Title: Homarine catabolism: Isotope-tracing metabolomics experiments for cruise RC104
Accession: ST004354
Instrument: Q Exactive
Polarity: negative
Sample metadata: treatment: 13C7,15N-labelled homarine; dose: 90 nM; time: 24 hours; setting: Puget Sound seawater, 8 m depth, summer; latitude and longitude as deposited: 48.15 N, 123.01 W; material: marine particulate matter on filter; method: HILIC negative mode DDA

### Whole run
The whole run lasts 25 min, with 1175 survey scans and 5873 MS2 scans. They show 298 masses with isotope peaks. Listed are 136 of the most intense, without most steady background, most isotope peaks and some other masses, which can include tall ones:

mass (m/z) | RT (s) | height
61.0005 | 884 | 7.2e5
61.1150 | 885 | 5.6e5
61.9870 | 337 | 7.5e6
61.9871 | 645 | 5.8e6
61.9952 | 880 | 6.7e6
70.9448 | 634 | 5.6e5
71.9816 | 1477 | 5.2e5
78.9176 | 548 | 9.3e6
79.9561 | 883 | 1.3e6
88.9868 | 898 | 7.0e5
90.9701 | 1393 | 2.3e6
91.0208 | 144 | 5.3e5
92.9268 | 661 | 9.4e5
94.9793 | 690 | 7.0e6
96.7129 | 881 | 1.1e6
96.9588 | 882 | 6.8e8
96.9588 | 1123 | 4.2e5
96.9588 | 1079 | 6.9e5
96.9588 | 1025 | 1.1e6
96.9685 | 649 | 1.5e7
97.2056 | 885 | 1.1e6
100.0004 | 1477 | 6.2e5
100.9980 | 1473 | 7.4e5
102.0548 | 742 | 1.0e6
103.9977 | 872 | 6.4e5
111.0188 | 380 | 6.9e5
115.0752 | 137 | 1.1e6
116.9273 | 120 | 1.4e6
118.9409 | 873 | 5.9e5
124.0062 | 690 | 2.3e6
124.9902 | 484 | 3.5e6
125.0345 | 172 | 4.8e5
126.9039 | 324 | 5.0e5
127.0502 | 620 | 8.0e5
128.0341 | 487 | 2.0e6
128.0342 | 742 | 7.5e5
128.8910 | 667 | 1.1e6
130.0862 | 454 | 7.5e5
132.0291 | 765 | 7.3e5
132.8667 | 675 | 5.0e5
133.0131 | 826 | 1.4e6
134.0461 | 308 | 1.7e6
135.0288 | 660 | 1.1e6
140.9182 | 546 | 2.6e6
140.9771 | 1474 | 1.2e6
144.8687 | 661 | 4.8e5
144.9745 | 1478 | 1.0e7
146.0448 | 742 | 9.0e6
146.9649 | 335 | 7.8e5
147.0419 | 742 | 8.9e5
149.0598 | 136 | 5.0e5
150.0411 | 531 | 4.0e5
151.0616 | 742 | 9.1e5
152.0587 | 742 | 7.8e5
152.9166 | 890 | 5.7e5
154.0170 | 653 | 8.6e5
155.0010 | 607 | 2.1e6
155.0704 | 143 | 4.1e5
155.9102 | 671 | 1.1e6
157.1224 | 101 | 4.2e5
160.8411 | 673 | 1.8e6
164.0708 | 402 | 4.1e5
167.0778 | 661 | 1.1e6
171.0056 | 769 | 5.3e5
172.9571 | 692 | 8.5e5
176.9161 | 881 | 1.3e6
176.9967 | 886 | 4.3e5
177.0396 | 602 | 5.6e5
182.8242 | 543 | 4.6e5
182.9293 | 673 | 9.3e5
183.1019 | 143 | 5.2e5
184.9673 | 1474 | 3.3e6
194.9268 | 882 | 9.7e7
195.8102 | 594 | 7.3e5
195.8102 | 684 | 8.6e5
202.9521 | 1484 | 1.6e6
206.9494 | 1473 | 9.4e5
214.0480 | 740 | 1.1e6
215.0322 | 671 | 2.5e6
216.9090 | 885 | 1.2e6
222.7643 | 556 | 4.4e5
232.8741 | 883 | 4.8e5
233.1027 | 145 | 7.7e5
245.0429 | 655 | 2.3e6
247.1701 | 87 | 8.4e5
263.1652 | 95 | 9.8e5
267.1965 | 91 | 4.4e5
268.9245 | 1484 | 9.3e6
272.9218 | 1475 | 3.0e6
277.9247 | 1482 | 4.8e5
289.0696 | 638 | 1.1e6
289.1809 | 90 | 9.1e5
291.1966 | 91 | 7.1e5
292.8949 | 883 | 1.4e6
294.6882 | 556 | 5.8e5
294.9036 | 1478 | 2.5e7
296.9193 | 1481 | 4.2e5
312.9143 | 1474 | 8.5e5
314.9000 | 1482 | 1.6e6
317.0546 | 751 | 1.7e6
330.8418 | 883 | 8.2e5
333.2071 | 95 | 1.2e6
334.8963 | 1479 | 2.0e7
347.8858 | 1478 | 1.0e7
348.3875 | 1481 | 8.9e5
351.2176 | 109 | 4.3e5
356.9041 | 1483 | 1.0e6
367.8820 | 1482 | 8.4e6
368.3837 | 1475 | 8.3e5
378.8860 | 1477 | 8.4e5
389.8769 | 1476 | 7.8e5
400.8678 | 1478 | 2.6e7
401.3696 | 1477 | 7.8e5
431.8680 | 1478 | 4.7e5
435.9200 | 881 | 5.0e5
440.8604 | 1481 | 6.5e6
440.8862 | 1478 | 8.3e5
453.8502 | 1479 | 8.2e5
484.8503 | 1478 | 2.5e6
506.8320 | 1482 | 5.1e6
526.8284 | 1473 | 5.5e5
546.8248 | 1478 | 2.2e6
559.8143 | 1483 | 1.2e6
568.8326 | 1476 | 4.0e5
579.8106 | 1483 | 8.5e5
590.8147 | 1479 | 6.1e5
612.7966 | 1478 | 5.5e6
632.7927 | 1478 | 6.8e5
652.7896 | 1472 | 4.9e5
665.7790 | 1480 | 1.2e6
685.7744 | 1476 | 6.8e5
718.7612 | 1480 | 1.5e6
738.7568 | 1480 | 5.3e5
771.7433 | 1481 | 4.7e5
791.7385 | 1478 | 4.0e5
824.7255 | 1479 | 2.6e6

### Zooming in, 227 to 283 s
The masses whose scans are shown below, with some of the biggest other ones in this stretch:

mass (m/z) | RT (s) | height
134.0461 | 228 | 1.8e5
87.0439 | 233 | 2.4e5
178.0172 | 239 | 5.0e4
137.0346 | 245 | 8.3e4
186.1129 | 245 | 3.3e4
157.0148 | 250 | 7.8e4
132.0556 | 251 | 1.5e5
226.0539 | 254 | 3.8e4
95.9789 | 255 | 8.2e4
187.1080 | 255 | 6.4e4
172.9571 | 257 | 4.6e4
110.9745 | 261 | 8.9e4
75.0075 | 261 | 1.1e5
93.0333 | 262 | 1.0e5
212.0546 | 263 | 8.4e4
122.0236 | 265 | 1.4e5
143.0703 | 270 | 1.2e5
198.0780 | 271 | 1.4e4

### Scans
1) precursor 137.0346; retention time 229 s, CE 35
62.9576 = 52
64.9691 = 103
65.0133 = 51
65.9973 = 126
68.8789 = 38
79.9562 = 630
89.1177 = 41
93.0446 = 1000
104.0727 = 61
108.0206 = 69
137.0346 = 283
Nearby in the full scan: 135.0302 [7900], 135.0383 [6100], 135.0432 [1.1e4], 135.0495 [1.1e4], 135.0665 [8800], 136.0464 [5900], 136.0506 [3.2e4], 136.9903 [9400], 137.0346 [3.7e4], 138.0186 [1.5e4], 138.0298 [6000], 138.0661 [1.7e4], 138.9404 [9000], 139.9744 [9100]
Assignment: Losses from the precursor: CO2 to 93.0446. By mass alone: 93.0446 C5H5N2-.

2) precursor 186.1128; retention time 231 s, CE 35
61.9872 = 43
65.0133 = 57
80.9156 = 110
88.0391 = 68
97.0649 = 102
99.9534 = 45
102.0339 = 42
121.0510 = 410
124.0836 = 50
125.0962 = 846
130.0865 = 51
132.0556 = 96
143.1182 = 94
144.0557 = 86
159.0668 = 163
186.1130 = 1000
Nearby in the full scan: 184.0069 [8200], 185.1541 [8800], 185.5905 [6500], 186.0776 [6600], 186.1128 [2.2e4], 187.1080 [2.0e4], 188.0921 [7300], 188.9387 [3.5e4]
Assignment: Likely formula C9H17NO3 ([M-H]-, ion C9H16NO3-).

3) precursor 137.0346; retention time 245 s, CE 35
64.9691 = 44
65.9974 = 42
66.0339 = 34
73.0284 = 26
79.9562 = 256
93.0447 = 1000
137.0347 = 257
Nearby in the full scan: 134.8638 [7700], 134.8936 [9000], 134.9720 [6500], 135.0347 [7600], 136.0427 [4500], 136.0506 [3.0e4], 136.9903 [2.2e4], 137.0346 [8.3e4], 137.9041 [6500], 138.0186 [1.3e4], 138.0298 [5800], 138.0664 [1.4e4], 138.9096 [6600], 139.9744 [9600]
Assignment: Losses from the precursor: CO2 to 93.0447. By mass alone: 93.0447 C5H5N2-.

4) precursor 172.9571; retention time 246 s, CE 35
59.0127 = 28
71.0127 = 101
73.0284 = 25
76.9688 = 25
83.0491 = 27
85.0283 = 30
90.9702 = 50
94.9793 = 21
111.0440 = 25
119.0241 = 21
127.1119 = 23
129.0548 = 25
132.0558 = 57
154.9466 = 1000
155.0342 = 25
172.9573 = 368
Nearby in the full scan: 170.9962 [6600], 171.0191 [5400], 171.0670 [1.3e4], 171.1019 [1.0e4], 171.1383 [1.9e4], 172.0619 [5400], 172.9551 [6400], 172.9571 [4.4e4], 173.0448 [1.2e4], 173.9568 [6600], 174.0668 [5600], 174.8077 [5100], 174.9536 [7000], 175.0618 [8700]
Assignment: No confident match or formula.

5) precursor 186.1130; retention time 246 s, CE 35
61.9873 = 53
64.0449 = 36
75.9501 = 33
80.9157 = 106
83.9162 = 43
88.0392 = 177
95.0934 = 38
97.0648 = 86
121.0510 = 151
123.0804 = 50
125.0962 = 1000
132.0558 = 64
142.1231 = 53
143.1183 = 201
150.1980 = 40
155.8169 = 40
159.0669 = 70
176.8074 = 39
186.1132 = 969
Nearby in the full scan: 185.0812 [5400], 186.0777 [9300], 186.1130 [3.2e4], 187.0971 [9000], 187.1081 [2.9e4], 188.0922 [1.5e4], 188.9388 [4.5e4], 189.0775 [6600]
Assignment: Likely formula C9H17NO3 ([M-H]-, ion C9H16NO3-).
Fragment ions: 186.1132 = C9H16NO3- precursor | 142.1231 = C8H16NO- (CO2 lost) | 125.0962 = C8H13O- (CH3NO2 lost) | 123.0804 = C8H11O- (CH5NO2 lost) | 97.0648 = C6H9O- (C3H7NO2 lost) | 88.0392 = C3H6NO2- (C6H10O lost)

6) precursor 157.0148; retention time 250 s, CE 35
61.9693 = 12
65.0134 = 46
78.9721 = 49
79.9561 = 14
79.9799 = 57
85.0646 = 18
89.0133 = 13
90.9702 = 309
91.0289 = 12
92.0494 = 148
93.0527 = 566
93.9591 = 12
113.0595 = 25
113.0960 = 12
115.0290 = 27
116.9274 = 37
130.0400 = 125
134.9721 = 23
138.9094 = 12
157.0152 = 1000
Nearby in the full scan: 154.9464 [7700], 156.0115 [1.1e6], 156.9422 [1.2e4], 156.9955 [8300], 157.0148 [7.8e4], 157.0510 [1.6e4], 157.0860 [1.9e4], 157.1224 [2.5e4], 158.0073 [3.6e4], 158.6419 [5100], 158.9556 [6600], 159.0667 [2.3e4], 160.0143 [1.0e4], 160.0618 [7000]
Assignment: By mass alone: 92.0494 C6H6N-. The spectrum may be mixed.

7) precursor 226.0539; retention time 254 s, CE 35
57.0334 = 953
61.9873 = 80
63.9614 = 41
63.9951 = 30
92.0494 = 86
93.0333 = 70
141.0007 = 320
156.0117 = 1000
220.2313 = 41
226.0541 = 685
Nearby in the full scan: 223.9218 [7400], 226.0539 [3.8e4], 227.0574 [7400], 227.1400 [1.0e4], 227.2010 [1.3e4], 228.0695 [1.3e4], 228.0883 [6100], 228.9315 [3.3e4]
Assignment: By mass alone: 92.0494 C6H6N-, 57.0334 C3H5O-.

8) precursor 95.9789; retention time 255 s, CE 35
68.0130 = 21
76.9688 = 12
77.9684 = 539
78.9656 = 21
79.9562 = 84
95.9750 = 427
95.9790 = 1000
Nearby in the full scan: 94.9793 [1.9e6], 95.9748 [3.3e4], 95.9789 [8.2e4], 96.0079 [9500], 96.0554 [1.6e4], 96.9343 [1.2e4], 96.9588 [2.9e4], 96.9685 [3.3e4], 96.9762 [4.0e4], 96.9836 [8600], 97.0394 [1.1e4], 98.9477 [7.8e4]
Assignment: Reads as inorganic or metal-containing ion.

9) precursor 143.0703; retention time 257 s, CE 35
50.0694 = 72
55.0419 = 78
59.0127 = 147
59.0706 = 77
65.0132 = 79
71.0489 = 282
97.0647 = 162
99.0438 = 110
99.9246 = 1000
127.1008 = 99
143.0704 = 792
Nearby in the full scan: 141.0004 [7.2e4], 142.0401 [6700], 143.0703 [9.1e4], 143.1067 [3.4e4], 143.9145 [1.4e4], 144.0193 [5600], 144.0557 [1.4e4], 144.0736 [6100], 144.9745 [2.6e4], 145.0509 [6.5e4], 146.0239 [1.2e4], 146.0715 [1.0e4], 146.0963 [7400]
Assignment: Losses from the precursor: CH2O2 to 97.0647. By mass alone: 97.0647 C6H9O-, 59.0127 C2H3O2-.

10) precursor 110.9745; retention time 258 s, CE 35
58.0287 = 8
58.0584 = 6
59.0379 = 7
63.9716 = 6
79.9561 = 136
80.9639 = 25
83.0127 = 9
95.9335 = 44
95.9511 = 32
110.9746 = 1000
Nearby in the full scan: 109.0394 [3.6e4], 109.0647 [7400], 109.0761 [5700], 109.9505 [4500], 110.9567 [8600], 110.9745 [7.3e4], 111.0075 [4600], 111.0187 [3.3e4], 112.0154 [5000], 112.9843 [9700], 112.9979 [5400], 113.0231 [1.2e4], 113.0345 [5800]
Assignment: Reads as inorganic or metal-containing ion.

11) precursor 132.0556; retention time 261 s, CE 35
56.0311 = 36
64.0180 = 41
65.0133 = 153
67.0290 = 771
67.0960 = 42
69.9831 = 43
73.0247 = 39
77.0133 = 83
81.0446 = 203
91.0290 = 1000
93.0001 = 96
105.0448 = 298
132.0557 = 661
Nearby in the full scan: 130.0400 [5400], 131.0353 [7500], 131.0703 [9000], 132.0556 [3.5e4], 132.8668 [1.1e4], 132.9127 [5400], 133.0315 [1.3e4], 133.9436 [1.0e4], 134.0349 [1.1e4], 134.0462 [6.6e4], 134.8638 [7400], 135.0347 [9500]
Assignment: Losses from the precursor: HCN to 105.0448. By mass alone: 105.0448 C6H5N2-, 91.0290 C5H3N2-.

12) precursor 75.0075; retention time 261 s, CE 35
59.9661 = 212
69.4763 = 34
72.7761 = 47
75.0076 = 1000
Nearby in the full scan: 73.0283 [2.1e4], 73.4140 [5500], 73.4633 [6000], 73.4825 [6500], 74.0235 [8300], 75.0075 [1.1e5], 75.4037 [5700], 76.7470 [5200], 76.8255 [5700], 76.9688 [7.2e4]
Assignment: Reads as inorganic or metal-containing ion. This scan alone may not settle the call.

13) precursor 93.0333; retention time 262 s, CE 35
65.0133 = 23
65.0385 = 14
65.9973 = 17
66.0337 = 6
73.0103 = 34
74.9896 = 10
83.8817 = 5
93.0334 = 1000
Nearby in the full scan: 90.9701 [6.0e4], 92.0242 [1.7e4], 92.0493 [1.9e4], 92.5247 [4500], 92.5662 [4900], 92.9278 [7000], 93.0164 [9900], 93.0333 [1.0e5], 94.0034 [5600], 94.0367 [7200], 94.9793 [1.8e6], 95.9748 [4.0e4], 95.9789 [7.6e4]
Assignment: Losses from the precursor: CO to 65.0385. By mass alone: 65.0385 C5H5-.

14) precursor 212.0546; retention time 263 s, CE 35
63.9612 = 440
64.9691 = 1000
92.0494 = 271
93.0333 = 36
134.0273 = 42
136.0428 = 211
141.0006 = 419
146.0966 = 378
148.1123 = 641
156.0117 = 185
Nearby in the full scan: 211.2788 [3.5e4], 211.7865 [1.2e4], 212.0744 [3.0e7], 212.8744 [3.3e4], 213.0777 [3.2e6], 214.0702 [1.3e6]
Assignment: By mass alone: 92.0494 C6H6N-. The spectrum may be mixed.

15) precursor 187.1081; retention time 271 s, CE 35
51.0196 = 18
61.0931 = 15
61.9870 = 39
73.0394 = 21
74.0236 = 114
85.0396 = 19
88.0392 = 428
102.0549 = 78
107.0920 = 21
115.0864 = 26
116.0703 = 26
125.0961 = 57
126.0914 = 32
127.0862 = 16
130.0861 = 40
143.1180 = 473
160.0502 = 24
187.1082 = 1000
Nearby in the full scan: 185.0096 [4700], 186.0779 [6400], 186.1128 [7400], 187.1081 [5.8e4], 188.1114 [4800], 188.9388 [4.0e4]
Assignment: Likely formula C8H16N2O3 ([M-H]-, ion C8H15N2O3-). Likely class: Carboxylic acids and derivatives.
Fragment ions: 187.1082 = C8H15N2O3- precursor | 143.1180 = C7H15N2O- (CO2 lost) | 130.0861 = C6H12NO2- (C2H3NO lost) | 126.0914 = C7H12NO- (CH3NO2 lost) | 116.0703 = C5H10NO2- (C3H5NO lost) | 115.0864 = C5H11N2O- (C3H4O2 lost) | 102.0549 = C4H8NO2- (C4H7NO lost) | 88.0392 = C3H6NO2- (C5H9NO lost) | 85.0396 = C3H5N2O- | 74.0236 = C2H4NO2- | 73.0394 = C2H5N2O-

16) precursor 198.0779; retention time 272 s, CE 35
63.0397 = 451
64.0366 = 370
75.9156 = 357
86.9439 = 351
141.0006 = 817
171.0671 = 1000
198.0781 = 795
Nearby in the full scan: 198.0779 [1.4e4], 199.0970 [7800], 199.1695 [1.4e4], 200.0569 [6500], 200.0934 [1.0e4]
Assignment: Composition C10H8N5-; not identified further. This scan alone may not settle the call.

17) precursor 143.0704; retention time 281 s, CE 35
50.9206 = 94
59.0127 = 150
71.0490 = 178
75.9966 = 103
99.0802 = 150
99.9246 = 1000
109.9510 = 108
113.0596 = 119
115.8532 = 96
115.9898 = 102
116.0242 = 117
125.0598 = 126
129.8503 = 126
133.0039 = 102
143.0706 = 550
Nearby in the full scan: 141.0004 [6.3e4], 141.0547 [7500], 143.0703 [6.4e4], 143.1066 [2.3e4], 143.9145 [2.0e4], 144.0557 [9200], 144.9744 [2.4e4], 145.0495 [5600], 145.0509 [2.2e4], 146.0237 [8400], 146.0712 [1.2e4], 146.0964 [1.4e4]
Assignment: Losses from the precursor: H2O to 125.0598, CH2O to 113.0596, CO2 to 99.0802. By mass alone: 125.0598 C7H9O2-, 113.0596 C6H9O2-, 59.0127 C2H3O2-.

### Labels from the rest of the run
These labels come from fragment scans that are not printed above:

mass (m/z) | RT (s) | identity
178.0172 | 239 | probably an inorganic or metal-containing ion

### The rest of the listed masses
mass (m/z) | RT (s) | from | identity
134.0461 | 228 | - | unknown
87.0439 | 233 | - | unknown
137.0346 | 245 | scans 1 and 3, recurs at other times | unknown (perhaps background, or a peak's tail)
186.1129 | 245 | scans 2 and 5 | probably C9H17NO3 [M-H]-
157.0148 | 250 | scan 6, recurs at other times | unknown (perhaps background, or a peak's tail)
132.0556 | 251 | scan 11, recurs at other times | unknown (perhaps background, or a peak's tail)
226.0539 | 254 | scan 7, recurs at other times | unknown (perhaps background, or a peak's tail)
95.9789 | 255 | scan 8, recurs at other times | probably an inorganic or metal-containing ion (perhaps background, or a peak's tail)
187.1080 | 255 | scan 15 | probably C8H16N2O3 [M-H]-
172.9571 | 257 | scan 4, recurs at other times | unknown (perhaps background, or a peak's tail)
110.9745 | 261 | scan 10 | probably an inorganic or metal-containing ion
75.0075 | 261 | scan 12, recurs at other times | probably an inorganic or metal-containing ion (perhaps background, or a peak's tail)
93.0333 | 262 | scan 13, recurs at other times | unknown (perhaps background, or a peak's tail)
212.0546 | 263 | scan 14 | unknown
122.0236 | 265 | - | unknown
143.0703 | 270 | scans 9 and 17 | unknown
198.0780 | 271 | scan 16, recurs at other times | probably C10H8N5- (perhaps background, or a peak's tail)